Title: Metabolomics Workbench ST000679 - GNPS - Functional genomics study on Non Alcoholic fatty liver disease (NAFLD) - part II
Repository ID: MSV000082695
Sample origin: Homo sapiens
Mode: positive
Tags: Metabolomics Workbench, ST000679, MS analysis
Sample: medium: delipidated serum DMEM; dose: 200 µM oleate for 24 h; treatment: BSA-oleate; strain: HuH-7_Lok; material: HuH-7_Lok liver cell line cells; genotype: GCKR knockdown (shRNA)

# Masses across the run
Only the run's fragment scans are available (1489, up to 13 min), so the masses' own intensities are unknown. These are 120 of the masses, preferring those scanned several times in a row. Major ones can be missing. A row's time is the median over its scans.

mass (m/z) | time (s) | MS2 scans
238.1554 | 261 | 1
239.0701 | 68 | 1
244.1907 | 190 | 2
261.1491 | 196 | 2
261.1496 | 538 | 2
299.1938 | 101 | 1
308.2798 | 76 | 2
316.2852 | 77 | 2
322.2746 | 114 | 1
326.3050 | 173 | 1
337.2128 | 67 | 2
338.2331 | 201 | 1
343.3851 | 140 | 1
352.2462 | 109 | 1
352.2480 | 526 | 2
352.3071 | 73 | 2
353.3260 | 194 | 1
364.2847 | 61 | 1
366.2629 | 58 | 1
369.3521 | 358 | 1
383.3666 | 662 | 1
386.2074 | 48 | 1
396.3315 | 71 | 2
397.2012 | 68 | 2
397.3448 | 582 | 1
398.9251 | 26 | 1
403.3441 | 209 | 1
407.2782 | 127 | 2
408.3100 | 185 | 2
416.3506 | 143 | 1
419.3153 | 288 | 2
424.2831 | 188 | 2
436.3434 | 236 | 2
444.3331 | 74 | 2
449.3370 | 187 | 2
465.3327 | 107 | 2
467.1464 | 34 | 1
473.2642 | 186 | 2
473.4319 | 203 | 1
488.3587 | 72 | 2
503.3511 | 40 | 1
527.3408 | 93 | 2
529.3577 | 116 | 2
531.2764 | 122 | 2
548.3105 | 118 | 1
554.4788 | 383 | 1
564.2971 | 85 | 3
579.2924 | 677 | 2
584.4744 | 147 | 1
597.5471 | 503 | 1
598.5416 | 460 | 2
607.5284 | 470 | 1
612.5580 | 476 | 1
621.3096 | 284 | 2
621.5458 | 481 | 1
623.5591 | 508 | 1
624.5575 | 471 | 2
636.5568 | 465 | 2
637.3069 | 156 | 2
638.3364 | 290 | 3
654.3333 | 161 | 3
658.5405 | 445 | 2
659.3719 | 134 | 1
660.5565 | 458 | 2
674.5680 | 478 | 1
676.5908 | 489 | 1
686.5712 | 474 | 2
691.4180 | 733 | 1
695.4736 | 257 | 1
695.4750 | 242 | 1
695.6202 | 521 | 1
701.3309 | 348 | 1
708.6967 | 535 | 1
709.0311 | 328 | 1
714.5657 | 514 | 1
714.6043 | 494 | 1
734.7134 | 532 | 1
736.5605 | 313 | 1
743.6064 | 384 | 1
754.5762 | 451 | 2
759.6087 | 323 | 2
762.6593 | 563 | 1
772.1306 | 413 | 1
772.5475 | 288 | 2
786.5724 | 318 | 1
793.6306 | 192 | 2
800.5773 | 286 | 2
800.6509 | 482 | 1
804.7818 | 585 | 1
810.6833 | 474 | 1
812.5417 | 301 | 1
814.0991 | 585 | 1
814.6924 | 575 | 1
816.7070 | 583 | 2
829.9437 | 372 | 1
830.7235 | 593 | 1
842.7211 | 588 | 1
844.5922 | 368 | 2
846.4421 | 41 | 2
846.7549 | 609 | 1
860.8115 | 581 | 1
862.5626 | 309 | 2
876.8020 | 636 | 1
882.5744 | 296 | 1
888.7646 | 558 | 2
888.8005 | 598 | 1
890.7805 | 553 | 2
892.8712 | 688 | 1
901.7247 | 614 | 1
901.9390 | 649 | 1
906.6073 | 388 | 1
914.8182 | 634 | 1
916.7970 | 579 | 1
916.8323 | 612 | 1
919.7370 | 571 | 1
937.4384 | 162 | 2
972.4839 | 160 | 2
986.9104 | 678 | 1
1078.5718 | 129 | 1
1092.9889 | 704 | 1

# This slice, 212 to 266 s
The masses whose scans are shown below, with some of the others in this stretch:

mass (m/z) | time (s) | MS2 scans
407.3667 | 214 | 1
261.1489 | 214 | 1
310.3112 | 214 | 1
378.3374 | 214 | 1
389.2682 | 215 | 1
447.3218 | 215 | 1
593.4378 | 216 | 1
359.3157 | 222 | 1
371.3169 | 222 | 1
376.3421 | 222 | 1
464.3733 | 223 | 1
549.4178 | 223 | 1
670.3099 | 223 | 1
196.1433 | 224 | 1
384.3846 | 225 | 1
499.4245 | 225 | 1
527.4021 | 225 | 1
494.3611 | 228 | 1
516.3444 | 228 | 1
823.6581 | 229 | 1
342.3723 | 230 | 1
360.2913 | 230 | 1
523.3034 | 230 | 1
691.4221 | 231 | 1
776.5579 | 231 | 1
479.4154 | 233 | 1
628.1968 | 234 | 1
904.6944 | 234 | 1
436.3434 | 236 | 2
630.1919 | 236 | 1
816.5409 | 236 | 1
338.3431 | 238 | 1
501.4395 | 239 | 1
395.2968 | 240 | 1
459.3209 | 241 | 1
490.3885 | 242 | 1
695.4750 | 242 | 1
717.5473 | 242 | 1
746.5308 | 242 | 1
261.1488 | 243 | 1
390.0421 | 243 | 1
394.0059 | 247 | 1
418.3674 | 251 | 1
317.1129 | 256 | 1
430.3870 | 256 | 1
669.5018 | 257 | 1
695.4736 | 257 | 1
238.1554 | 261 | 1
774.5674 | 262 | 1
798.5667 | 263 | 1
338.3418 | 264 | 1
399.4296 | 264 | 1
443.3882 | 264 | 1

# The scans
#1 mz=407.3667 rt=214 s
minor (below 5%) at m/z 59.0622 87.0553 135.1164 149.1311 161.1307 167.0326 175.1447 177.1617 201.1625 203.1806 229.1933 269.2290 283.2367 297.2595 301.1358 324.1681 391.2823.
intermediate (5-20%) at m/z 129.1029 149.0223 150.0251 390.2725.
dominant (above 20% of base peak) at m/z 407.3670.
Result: Low-mass fragments fit 135.1164 C10H15+, 129.1029 C6H13N2O+, 87.0553 C3H7N2O+.

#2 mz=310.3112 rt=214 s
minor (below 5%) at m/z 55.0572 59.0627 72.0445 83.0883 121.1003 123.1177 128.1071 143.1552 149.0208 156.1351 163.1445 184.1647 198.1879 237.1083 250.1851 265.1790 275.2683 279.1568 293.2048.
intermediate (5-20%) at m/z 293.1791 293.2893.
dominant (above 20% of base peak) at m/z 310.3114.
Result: Ion formula probably C20H40NO+. A better scan would help confirm this.

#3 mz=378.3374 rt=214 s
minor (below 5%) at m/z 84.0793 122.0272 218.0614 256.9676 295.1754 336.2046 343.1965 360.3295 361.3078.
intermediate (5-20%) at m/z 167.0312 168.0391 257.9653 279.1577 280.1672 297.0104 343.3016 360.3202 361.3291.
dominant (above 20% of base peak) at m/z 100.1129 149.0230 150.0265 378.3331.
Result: Precursor loses H2O + NH3 to 343.3016. Low-mass fragments fit 168.0391 C6H6N3O3+, 100.1129 C6H14N+.

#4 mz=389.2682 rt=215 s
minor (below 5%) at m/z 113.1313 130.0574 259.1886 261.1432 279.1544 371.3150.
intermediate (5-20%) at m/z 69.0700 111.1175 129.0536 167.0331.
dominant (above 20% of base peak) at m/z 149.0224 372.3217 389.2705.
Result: [M+H]+ of C24H36O4; a weak lead is 2-O-(2-cyclohexylethyl) 1-O-octyl benzene-1,2-dicarboxylate, CCCCCCCCOC(=O)c1ccccc1C(=O)OCCC1CCCCC1 or something close to it. Confidence 0.51. Likely class: Benzene and substituted derivatives.
Possible structures for C24H36O4 [M+H]+ (probability): 2-O-(2-cyclohexylethyl) 1-O-octyl benzene-1,2-dicarboxylate, CCCCCCCCOC(=O)c1ccccc1C(=O)OCCC1CCCCC1: 0.14; 2-[(E)-hexadec-7-enoxy]carbonylbenzoic acid, CCCCCCCCC=CCCCCCCOC(=O)c1ccccc1C(=O)O: 0.11; not listed: 0.75
Assigned peaks: 389.2705 = C24H37O4+ (precursor); 259.1886 = C14H27O4+; 167.0331 = C8H7O4+; 149.0224 = C8H5O3+; 129.0536 = C6H9O3+; 111.1175 = C8H15+; 69.0700 = C5H9+

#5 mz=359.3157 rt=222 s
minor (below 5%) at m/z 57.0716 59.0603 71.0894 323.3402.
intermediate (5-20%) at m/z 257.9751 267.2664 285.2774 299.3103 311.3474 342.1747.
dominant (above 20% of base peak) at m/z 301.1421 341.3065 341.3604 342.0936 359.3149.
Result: Likely the lipid MG 18:0 (C21H42O4, [M+H]+). Confidence 0.74.
Assigned peaks: 359.3149 = C21H43O4+ (precursor); 341.3065 = C21H41O3+ (H2O lost); 285.2774 = C18H37O2+ (C3H6O2 lost); 267.2664 = C18H35O+ (C3H8O3 lost)

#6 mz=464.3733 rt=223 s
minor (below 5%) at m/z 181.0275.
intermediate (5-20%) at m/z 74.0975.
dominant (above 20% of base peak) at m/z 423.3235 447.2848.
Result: Ion formula probably C28H50NO4+. A better scan would help confirm this. Much of the strong signal is not assigned to this ion.

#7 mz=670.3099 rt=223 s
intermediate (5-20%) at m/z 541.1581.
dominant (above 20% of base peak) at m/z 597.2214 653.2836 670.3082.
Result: Precursor loses NH3 to 653.2836. Formula candidates: C32H48NO14+, score 0.35; C38H44N3O8+, score 0.22.

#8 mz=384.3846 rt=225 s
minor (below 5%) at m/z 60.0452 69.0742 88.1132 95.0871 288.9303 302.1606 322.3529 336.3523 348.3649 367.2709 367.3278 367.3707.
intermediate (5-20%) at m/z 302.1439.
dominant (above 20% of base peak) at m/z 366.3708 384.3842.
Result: Ion formula probably C24H50NO2+. A better scan would help confirm this. Confidence 0.75.
Assigned peaks: 384.3842 = C24H50NO2+ (precursor); 366.3708 = C24H48NO+ (H2O lost); 348.3649 = C24H46N+ (2 H2O lost); 88.1132 = C5H14N+

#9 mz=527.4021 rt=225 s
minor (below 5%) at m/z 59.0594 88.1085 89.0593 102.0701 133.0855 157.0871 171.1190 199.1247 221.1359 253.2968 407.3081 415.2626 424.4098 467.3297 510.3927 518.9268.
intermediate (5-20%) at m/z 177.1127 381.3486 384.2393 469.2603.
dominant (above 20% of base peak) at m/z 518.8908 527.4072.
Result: Low-mass fragments fit 89.0593 C4H9O2+, 59.0594 C2H7N2+.

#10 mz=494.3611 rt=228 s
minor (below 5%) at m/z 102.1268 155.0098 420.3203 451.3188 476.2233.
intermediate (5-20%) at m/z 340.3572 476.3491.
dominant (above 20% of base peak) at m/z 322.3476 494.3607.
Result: Lipid LPE O-20:1 (C25H52NO6P, [M+H]+); chains and positions are not fixed. Confidence 0.91.
Assigned peaks: 494.3607 = C25H53NO6P+ (precursor); 476.3491 = C25H51NO5P+ (H2O lost); 451.3188 = C23H48O6P+ (C2H5N lost); 420.3203 = C22H47NO4P+ (C3H6O2 lost); 340.3572 = C22H46NO+; 322.3476 = C22H44N+

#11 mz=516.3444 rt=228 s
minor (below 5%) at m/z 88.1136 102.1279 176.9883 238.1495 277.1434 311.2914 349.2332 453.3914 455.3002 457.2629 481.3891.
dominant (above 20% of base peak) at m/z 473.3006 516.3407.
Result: Elutes with scan 10, and the two masses fit one molecule, C25H52NO6P, as [M+H]+ there and [M+Na]+ here. That would make the ion C25H52NNaO6P+.
Assigned peaks: 516.3407 = C25H52NNaO6P+ (precursor); 473.3006 = C23H47NaO6P+ (C2H5N lost); 102.1279 = C6H16N+

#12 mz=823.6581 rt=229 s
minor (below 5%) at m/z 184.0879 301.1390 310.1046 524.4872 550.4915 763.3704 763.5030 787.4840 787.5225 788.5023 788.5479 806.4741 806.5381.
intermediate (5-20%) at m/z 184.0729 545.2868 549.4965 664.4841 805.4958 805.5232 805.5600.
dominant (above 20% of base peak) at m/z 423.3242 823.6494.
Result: Ion formula probably C54H88NaO4+. A better scan would help confirm this. Confidence 0.80.
Assigned peaks: 823.6494 = C54H88NaO4+ (precursor); 549.4965 = C37H66NaO+; 301.1390 = C16H22NaO4+

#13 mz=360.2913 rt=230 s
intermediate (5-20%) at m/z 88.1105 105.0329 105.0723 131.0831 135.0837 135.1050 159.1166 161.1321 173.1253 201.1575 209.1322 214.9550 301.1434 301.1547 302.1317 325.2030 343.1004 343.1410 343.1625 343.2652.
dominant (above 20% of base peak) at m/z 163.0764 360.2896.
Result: Ion formula probably C23H38NO2+. Confidence 0.79.
Assigned peaks: 360.2896 = C23H38NO2+ (precursor); 343.2652 = C23H35O2+ (NH3 lost); 163.0764 = C10H11O2+; 161.1321 = C12H17+; 159.1166 = C12H15+; 105.0329 = C7H5O+

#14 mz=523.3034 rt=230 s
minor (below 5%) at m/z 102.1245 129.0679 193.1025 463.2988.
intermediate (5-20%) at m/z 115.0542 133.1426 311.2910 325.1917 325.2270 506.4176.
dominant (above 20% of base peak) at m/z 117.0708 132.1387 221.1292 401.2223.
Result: Low-mass fragments fit 132.1387 C7H18NO+, 117.0708 C9H9+, 115.0542 C9H7+.

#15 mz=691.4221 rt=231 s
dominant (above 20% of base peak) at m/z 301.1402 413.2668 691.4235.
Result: Ion formula probably C40H60NaO8+. A better scan would help confirm this. Confidence 0.89.
Assigned peaks: 691.4235 = C40H60NaO8+ (precursor); 301.1402 = C16H22NaO4+

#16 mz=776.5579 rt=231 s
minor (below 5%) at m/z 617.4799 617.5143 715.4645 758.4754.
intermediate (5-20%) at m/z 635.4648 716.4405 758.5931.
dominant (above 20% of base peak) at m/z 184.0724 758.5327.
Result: Ion formula probably C45H79NO7P+.

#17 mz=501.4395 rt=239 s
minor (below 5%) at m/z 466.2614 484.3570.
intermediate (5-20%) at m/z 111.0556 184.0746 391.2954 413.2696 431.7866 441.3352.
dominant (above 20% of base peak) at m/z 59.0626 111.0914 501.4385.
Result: Low-mass fragments fit 111.0914 C6H11N2+, 111.0556 C5H7N2O+.

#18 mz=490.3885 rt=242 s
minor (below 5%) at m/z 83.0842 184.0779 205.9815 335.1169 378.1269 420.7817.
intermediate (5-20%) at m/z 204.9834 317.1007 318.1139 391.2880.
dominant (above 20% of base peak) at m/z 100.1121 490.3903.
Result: Ion C30H52NO4+, likely [M+H]+ of C30H51NO4; structure open. Confidence 0.83. Likely class: Steroids and steroid derivatives. A better scan would help confirm this.
Assigned peaks: 490.3903 = C30H52NO4+ (precursor); 100.1121 = C6H14N+

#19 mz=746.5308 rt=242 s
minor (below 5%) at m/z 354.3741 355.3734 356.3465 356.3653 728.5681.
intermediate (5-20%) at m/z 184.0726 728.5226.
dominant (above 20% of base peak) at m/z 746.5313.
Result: Likely the lipid PC 32:2;O (C40H76NO9P, [M+H]+). Confidence 0.73.
Assigned peaks: 746.5313 = C40H77NO9P+ (precursor); 728.5226 = C40H75NO8P+ (H2O lost); 354.3741 = C23H48NO+; 184.0726 = C5H15NO4P+

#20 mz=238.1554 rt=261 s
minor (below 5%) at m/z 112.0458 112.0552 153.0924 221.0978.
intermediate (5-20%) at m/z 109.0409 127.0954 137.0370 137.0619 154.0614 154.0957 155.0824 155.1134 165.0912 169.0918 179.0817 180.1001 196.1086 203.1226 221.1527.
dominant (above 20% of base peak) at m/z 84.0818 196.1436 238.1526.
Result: Precursor loses C2H2O to 196.1436, C3H6 to 196.1086, C3H9N to 179.0817. Low-mass fragments fit 84.0818 C5H10N+. Often a marker: 84.0818 (lysine or pipecolate immonium); isomers are possible.

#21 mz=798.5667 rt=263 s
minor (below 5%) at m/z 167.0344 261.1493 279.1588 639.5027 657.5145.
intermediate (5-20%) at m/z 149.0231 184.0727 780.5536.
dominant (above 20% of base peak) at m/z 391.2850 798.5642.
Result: Ion C44H81NO9P+, likely [M+H]+ of C44H80NO9P; structure open. Confidence 0.88. Likely class: Glycerophospholipids.
Assigned peaks: 798.5642 = C44H81NO9P+ (precursor); 780.5536 = C44H79NO8P+ (H2O lost); 639.5027 = C41H67O5+; 391.2850 = C24H39O4+; 279.1588 = C16H23O4+; 184.0727 = C5H15NO4P+; 167.0344 = C8H7O4+; 149.0231 = C8H5O3+

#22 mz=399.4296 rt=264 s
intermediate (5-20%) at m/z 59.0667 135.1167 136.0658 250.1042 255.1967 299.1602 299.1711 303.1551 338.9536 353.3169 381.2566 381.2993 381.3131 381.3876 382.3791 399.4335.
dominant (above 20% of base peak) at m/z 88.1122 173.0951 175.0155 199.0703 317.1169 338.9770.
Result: Low-mass fragments fit 135.1167 C10H15+, 88.1122 C5H14N+.

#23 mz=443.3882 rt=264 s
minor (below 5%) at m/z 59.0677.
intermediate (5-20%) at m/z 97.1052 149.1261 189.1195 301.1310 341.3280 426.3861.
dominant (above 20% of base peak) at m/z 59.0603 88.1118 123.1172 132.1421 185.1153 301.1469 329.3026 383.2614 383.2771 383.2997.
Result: Low-mass fragments fit 123.1172 C9H15+, 88.1118 C5H14N+, 59.0603 C2H7N2+.

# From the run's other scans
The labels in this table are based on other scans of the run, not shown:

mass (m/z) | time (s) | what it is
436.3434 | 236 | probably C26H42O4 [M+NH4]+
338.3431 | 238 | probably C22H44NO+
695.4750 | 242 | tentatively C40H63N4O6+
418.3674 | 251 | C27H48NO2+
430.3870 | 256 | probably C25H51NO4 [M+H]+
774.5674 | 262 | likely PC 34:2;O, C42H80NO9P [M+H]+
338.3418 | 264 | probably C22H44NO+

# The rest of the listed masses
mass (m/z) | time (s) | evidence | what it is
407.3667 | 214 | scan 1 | not assigned
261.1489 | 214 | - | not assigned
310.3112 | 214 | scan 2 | tentatively C20H40NO+
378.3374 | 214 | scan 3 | not assigned
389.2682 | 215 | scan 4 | tentatively 2-O-(2-cyclohexylethyl) 1-O-octyl benzene-1,2-dicarboxylate or an isomer, C24H36O4 [M+H]+, usually a lab contaminant
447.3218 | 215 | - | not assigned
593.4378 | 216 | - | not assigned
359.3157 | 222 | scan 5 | likely MG 18:0, C21H42O4 [M+H]+
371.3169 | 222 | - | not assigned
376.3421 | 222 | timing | probably [M+NH4]+ of the molecule that gives 359.3157 (likely MG 18:0)
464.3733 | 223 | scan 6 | tentatively C28H50NO4+ (the spectrum may be mixed)
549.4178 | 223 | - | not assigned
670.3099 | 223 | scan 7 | not assigned
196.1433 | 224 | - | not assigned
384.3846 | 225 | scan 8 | tentatively C24H50NO2+
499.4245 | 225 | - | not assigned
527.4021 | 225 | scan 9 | not assigned
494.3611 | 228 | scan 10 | LPE O-20:1, C25H52NO6P [M+H]+
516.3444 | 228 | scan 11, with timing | probably [M+Na]+ of the molecule that gives 494.3611 (LPE O-20:1)
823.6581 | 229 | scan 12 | tentatively C54H88NaO4+
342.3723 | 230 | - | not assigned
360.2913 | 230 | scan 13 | tentatively C23H38NO2+
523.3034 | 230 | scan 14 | not assigned
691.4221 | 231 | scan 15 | tentatively C40H60NaO8+
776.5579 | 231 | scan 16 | tentatively C45H79NO7P+
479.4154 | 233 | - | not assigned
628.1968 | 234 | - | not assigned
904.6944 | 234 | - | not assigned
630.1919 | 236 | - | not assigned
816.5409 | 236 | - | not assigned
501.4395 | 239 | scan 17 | not assigned
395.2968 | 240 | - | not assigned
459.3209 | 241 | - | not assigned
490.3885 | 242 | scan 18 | probably C30H51NO4 [M+H]+
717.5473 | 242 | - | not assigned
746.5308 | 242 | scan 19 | likely PC 32:2;O, C40H76NO9P [M+H]+
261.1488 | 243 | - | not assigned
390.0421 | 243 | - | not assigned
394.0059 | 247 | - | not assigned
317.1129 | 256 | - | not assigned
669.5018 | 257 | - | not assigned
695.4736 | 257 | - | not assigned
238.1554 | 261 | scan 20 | not assigned
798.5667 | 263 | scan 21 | probably C44H80NO9P [M+H]+
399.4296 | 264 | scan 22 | not assigned
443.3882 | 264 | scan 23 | not assigned

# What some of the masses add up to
- At 222 s, 2 masses probably come from one molecule, likely MG 18:0 (C21H42O4): 359.3157 [M+H]+ and 376.3421 [M+NH4]+.
- At 228 s, 2 masses probably come from one molecule, LPE O-20:1 (C25H52NO6P): 494.3611 [M+H]+ and 516.3444 [M+Na]+.